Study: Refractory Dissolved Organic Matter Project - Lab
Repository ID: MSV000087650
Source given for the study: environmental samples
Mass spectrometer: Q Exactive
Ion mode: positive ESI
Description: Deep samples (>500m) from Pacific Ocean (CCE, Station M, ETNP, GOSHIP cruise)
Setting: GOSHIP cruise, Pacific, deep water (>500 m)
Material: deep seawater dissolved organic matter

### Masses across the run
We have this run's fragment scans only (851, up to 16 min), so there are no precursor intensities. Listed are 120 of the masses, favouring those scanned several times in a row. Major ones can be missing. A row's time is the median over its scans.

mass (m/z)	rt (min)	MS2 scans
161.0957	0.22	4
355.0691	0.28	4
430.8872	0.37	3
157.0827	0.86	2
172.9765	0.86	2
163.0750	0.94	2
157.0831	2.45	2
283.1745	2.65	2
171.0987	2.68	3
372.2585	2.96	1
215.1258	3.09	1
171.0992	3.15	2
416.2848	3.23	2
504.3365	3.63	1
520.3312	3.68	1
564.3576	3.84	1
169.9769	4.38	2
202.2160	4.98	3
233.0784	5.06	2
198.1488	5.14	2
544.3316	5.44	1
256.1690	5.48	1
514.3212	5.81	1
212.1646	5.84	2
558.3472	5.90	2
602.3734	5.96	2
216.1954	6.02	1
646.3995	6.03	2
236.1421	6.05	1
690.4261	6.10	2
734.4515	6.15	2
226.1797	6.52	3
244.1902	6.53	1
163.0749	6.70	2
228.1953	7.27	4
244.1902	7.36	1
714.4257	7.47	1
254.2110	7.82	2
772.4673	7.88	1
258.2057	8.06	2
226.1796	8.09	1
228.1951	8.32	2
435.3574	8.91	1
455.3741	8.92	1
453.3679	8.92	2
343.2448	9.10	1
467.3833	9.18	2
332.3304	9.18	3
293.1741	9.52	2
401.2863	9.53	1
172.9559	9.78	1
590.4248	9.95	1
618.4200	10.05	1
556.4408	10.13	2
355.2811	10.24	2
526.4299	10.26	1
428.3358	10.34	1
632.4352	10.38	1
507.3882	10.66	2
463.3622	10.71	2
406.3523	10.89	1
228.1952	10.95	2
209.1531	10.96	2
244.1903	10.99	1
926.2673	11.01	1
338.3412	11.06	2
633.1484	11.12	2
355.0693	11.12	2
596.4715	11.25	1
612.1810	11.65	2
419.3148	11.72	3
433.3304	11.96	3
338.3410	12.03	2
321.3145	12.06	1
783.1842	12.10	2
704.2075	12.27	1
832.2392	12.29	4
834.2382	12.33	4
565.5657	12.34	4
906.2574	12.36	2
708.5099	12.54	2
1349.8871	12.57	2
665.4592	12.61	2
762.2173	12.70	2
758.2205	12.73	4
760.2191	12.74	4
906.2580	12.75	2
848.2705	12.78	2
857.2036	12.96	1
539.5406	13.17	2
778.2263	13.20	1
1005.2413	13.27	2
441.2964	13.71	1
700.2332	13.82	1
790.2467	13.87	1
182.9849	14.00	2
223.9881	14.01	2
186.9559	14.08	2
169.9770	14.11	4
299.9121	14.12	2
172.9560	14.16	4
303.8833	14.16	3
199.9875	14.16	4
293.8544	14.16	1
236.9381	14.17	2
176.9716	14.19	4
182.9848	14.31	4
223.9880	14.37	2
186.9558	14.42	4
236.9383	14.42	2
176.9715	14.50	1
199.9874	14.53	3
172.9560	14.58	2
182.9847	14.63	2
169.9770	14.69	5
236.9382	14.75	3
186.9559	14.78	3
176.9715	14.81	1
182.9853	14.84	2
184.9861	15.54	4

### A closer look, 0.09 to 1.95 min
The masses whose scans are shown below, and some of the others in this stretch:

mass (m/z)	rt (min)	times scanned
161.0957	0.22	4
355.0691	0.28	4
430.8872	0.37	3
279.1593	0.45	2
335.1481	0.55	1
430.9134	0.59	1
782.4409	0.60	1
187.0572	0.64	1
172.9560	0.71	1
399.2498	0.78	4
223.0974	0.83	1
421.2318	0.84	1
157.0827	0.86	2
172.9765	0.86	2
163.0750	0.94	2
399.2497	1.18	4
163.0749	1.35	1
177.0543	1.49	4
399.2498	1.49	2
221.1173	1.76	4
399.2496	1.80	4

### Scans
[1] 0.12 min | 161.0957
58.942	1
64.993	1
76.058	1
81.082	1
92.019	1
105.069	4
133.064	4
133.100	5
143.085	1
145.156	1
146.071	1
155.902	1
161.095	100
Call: The ion is C11H13O+. (p = 1.00).
Peak formulas, by exact mass:
  161.095: precursor
  146.071: C10H10O+•
  143.085: C11H11+ loss of H2O
  133.100: C10H13+ loss of CO
  133.064: C9H9O+ loss of C2H4
  105.069: C8H9+ loss of C3H4O

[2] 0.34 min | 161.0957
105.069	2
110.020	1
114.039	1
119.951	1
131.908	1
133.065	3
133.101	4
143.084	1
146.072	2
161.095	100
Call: The ion is C11H13O+. (p = 1.00).
Peak formulas, by exact mass:
  161.095: precursor
  146.072: C10H10O+•
  143.084: C11H11+ loss of H2O
  133.101: C10H13+ loss of CO
  133.065: C9H9O+ loss of C2H4
  105.069: C8H9+ loss of C3H4O

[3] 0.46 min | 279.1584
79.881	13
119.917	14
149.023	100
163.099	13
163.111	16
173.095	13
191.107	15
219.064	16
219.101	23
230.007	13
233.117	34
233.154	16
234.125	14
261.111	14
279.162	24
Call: The ion is C16H23O4+. (p = 0.98). Likely class: Benzene and substituted derivatives.
Peak formulas, by exact mass:
  234.125: C14H18O3+•
  219.101: C13H15O3+ loss of C3H8O
  173.095: C12H13O+ loss of C4H10O3
  163.111: C11H15O+ loss of C5H8O3
  149.023: C8H5O3+ loss of C8H18O

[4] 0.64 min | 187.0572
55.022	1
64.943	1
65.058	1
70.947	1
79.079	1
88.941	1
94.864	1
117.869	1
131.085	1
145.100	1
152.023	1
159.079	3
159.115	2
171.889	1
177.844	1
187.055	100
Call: No formula scored well. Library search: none.

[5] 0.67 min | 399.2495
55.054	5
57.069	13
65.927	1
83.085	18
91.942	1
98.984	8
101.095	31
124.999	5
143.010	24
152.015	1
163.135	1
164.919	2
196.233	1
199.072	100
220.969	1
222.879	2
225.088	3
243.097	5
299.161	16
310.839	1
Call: [M+H]+ of Tri(butoxyethyl)phosphate (C18H39O7P); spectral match. CCCCOCCOP(=O)(OCCOCCCC)OCCOCCCC A positional isomer or stereoisomer could give the same spectrum.
Peak formulas, by exact mass:
  299.161: C12H28O6P+ loss of C6H12O
  225.088: C8H18O5P+ loss of C10H22O2
  199.072: C6H16O5P+
  143.010: C2H8O5P+
  124.999: C2H6O4P+
  101.095: C6H13O+
  98.984: H4O4P+
  83.085: C6H11+
  57.069: C4H9+

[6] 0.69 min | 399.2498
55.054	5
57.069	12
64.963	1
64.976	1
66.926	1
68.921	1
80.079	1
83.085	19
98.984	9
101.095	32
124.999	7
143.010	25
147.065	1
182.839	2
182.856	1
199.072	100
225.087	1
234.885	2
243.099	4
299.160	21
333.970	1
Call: Neutral formula C18H39O7P ([M+H]+); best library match Tri(butoxyethyl)phosphate, SMILES CCCCOCCOP(=O)(OCCOCCCC)OCCOCCCC.
Peak formulas, by exact mass:
  299.160: C12H28O6P+ loss of C6H12O
  243.099: C8H20O6P+ loss of C10H20O
  225.087: C8H18O5P+ loss of C10H22O2
  199.072: C6H16O5P+
  143.010: C2H8O5P+
  124.999: C2H6O4P+
  101.095: C6H13O+
  98.984: H4O4P+
  83.085: C6H11+
  57.069: C4H9+

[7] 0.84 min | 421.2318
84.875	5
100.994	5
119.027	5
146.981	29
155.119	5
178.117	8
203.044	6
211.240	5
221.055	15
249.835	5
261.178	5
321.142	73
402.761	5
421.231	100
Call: Tentatively Tri(butoxyethyl)phosphate, CCCCOCCOP(=O)(OCCOCCCC)OCCOCCCC or a related isomer (C18H39O7P, [M+Na]+). (p = 0.60).
Candidates for C18H39O7P [M+Na]+, with the chance of each:
  47% Tri(butoxyethyl)phosphate, CCCCOCCOP(=O)(OCCOCCCC)OCCOCCCC
  53% something else
Peak formulas, by exact mass:
  421.231: precursor
  321.142: C12H27NaO6P+ loss of C6H12O
  211.240: C15H31+
  203.044: C6H13NaO4P+
  146.981: C2H5NaO4P+

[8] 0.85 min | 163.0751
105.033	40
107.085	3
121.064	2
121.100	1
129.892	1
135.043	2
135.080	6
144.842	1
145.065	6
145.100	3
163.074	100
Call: The ion is C10H11O2+. (p = 1.00).
Peak formulas, by exact mass:
  163.074: precursor
  145.065: C10H9O+ loss of H2O
  135.080: C9H11O+ loss of CO
  135.043: C8H7O2+ loss of C2H4
  121.064: C8H9O+ loss of C2H2O
  107.085: C8H11+ loss of C2O2
  105.033: C7H5O+ loss of C3H6O

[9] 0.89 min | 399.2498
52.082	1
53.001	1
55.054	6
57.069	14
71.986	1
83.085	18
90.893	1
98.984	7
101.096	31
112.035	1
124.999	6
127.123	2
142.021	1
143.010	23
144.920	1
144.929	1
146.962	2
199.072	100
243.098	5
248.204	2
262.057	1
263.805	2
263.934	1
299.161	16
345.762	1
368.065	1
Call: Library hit: Tri(butoxyethyl)phosphate; C18H39O7P; [M+H]+; C(C)CCOCCOP(=O)(OCCOCCCC)OCCOCCCC.
Peak formulas, by exact mass:
  299.161: C12H28O6P+ loss of C6H12O
  243.098: C8H20O6P+ loss of C10H20O
  199.072: C6H16O5P+
  143.010: C2H8O5P+
  124.999: C2H6O4P+
  101.096: C6H13O+
  98.984: H4O4P+
  83.085: C6H11+
  57.069: C4H9+

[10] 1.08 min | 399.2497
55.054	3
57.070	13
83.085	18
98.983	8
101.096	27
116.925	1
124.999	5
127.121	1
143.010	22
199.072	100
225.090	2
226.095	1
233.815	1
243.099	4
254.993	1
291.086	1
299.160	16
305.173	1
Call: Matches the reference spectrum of Tri(butoxyethyl)phosphate. Formula C18H39O7P, ion [M+H]+, structure C(CC)COCCOP(=O)(OCCOCCCC)OCCOCCCC.
Peak formulas, by exact mass:
  299.160: C12H28O6P+ loss of C6H12O
  243.099: C8H20O6P+ loss of C10H20O
  199.072: C6H16O5P+
  143.010: C2H8O5P+
  124.999: C2H6O4P+
  101.096: C6H13O+
  98.983: H4O4P+
  83.085: C6H11+
  57.070: C4H9+

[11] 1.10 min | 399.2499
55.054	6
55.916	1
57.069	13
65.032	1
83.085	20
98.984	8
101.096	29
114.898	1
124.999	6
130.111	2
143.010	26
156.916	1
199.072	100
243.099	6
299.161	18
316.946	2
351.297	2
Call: [M+H]+, C18H39O7P, CCCCOCCOP(=O)(OCCOCCCC)OCCOCCCC, Tri(butoxyethyl)phosphate [level 2] A positional isomer or stereoisomer could give the same spectrum.
Peak formulas, by exact mass:
  299.161: C12H28O6P+ loss of C6H12O
  243.099: C8H20O6P+ loss of C10H20O
  199.072: C6H16O5P+
  143.010: C2H8O5P+
  124.999: C2H6O4P+
  101.096: C6H13O+
  98.984: H4O4P+
  83.085: C6H11+
  57.069: C4H9+

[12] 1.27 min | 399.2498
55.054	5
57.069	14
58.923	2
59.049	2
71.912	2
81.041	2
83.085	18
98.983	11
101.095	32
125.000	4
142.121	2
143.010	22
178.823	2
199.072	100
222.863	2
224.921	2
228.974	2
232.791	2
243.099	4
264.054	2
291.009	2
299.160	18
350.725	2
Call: C18H39O7P, seen as [M+H]+. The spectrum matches Tri(butoxyethyl)phosphate, CCCCOCCOP(=O)(OCCOCCCC)OCCOCCCC (MSI level 2). Regioisomers cannot be ruled out by MS2.
Peak formulas, by exact mass:
  299.160: C12H28O6P+ loss of C6H12O
  199.072: C6H16O5P+
  143.010: C2H8O5P+
  125.000: C2H6O4P+
  101.095: C6H13O+
  98.983: H4O4P+
  83.085: C6H11+
  59.049: C3H7O+
  57.069: C4H9+

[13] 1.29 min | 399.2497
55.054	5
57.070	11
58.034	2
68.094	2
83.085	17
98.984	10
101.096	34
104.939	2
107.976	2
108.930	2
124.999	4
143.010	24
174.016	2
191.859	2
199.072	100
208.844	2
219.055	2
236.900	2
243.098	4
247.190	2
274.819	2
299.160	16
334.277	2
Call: [M+H]+, C18H39O7P, CCCCOCCOP(=O)(OCCOCCCC)OCCOCCCC, Tri(butoxyethyl)phosphate [level 2].
Peak formulas, by exact mass:
  299.160: C12H28O6P+ loss of C6H12O
  243.098: C8H20O6P+ loss of C10H20O
  199.072: C6H16O5P+
  143.010: C2H8O5P+
  124.999: C2H6O4P+
  101.096: C6H13O+
  98.984: H4O4P+
  83.085: C6H11+
  57.070: C4H9+

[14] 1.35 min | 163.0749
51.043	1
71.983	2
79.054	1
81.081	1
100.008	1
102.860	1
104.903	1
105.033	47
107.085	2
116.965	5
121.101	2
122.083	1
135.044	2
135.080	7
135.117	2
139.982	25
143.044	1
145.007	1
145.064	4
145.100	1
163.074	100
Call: The ion is C10H11O2+. (p = 1.00).
Candidates for C10H10O2 [M+H]+, with the chance of each:
  30% Allyl benzoate, C=CCOC(=O)c1ccccc1
  17% Benzoylacetone, CC(=O)CC(=O)c1ccccc1
  53% something else
Peak formulas, by exact mass:
  163.074: precursor
  145.064: C10H9O+ loss of H2O
  135.080: C9H11O+ loss of CO
  135.044: C8H7O2+ loss of C2H4
  107.085: C8H11+ loss of C2O2
  105.033: C7H5O+ loss of C3H6O

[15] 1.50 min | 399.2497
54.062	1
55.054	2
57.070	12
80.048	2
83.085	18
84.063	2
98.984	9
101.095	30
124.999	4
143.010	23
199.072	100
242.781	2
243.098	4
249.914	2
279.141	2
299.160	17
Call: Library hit: Tri(butoxyethyl)phosphate; C18H39O7P; [M+H]+; CCCCOCCOP(=O)(OCCOCCCC)OCCOCCCC.
Peak formulas, by exact mass:
  299.160: C12H28O6P+ loss of C6H12O
  243.098: C8H20O6P+ loss of C10H20O
  199.072: C6H16O5P+
  143.010: C2H8O5P+
  124.999: C2H6O4P+
  101.095: C6H13O+
  98.984: H4O4P+
  83.085: C6H11+
  57.070: C4H9+

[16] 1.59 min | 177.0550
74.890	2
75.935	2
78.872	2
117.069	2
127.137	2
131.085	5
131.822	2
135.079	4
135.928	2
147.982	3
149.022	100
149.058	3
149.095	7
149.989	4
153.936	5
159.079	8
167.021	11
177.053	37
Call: Tentatively Monoethyl phthalate, CCOC(=O)c1ccccc1C(=O)O or a related isomer (C10H10O4, [M+H-H2O]+). (p = 0.65).
Candidates for C10H10O4 [M+H-H2O]+, with the chance of each:
  40% Monoethyl phthalate, CCOC(=O)c1ccccc1C(=O)O
  60% something else
Peak formulas, by exact mass:
  177.053: precursor
  149.022: C8H5O3+ loss of C2H4

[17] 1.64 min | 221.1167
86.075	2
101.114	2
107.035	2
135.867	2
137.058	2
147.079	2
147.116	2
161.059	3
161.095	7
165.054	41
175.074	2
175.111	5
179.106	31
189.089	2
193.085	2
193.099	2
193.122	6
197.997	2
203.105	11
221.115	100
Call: The ion is C13H17O3+. (p = 1.00).
Peak formulas, by exact mass:
  221.115: precursor
  203.105: C13H15O2+ loss of H2O
  193.122: C12H17O2+ loss of CO
  193.085: C11H13O3+ loss of C2H4
  189.089: C12H13O2+ loss of CH4O
  179.106: C11H15O2+ loss of C2H2O
  175.111: C12H15O+ loss of CH2O2
  175.074: C11H11O2+ loss of C2H6O
  165.054: C9H9O3+ loss of C4H8
  161.095: C11H13O+ loss of C2H4O2
  161.059: C10H9O2+ loss of C3H8O
  147.116: C11H15+ loss of C2H2O3
  147.079: C10H11O+ loss of C3H6O2
  137.058: C8H9O2+ loss of C5H8O

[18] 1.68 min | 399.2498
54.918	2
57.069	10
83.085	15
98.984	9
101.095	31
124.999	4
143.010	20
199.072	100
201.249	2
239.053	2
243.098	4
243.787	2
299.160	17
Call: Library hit: Tri(butoxyethyl)phosphate; C18H39O7P; [M+H]+; O(CCCC)CCOP(=O)(OCCOCCCC)OCCOCCCC. Stereochemistry is not determined.
Peak formulas, by exact mass:
  299.160: C12H28O6P+ loss of C6H12O
  243.098: C8H20O6P+ loss of C10H20O
  199.072: C6H16O5P+
  143.010: C2H8O5P+
  124.999: C2H6O4P+
  101.095: C6H13O+
  98.984: H4O4P+
  83.085: C6H11+
  57.069: C4H9+

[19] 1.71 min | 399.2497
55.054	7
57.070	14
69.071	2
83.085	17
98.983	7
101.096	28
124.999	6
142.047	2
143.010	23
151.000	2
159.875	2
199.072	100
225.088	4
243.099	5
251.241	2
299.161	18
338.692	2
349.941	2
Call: Neutral formula C18H39O7P ([M+H]+); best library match Tri(butoxyethyl)phosphate, SMILES CCCCOCCOP(=O)(OCCOCCCC)OCCOCCCC.
Peak formulas, by exact mass:
  299.161: C12H28O6P+ loss of C6H12O
  243.099: C8H20O6P+ loss of C10H20O
  225.088: C8H18O5P+ loss of C10H22O2
  199.072: C6H16O5P+
  143.010: C2H8O5P+
  124.999: C2H6O4P+
  101.096: C6H13O+
  98.983: H4O4P+
  83.085: C6H11+
  57.070: C4H9+

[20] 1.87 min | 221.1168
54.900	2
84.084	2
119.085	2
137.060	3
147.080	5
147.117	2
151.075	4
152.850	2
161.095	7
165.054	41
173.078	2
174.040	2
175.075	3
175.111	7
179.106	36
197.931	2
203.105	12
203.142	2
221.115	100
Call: The ion is C13H17O3+. (p = 1.00).
Peak formulas, by exact mass:
  221.115: precursor
  203.105: C13H15O2+ loss of H2O
  179.106: C11H15O2+ loss of C2H2O
  175.111: C12H15O+ loss of CH2O2
  175.075: C11H11O2+ loss of C2H6O
  165.054: C9H9O3+ loss of C4H8
  161.095: C11H13O+ loss of C2H4O2
  151.075: C9H11O2+ loss of C4H6O
  147.117: C11H15+ loss of C2H2O3
  147.080: C10H11O+ loss of C3H6O2
  137.060: C8H9O2+ loss of C5H8O
  119.085: C9H11+ loss of C4H6O3

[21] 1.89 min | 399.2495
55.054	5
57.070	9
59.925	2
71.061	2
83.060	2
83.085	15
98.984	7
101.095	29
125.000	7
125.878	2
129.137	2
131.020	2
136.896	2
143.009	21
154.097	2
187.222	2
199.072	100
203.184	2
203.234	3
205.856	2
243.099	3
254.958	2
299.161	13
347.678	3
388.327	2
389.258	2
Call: [M+H]+, C18H39O7P, CCCCOCCOP(=O)(OCCOCCCC)OCCOCCCC, Tri(butoxyethyl)phosphate [level 2].
Peak formulas, by exact mass:
  299.161: C12H28O6P+ loss of C6H12O
  199.072: C6H16O5P+
  143.009: C2H8O5P+
  125.000: C2H6O4P+
  101.095: C6H13O+
  98.984: H4O4P+
  83.085: C6H11+
  57.070: C4H9+

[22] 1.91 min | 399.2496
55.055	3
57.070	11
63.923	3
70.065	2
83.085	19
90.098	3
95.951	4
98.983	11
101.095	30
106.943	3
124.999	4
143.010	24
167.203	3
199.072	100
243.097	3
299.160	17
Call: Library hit: Tri(butoxyethyl)phosphate; C18H39O7P; [M+H]+; CCCCOCCOP(=O)(OCCOCCCC)OCCOCCCC.
Peak formulas, by exact mass:
  299.160: C12H28O6P+ loss of C6H12O
  199.072: C6H16O5P+
  143.010: C2H8O5P+
  124.999: C2H6O4P+
  101.095: C6H13O+
  98.983: H4O4P+
  83.085: C6H11+
  57.070: C4H9+

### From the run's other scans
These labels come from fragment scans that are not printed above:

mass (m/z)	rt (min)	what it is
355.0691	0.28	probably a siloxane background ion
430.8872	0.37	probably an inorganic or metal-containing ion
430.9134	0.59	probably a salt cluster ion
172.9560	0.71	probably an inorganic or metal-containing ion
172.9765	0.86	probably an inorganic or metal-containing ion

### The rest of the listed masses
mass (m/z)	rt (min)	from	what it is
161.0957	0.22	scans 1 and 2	C11H13O+
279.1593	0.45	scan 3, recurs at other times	C16H23O4+ (perhaps background, or a peak's tail)
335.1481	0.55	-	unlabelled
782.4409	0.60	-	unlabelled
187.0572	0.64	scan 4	unlabelled
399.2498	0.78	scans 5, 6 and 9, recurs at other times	putatively Tri(butoxyethyl)phosphate, C18H39O7P [M+H]+, usually a lab contaminant (perhaps background, or a peak's tail)
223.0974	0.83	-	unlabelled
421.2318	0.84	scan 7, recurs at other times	tentatively Tri(butoxyethyl)phosphate or an isomer, C18H39O7P [M+Na]+, usually a lab contaminant (perhaps background, or a peak's tail)
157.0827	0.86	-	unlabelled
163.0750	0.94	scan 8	C10H11O2+
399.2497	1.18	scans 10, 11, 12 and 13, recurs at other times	putatively Tri(butoxyethyl)phosphate, C18H39O7P [M+H]+, usually a lab contaminant (perhaps background, or a peak's tail)
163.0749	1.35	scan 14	C10H11O2+
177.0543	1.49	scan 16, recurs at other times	tentatively Monoethyl phthalate or an isomer, C10H10O4 [M+H-H2O]+, usually a lab contaminant (perhaps background, or a peak's tail)
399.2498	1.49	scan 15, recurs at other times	putatively Tri(butoxyethyl)phosphate, C18H39O7P [M+H]+, usually a lab contaminant (perhaps background, or a peak's tail)
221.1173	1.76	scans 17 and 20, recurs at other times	C13H17O3+ (perhaps background, or a peak's tail)
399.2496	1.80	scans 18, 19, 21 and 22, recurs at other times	putatively Tri(butoxyethyl)phosphate, C18H39O7P [M+H]+, usually a lab contaminant (perhaps background, or a peak's tail)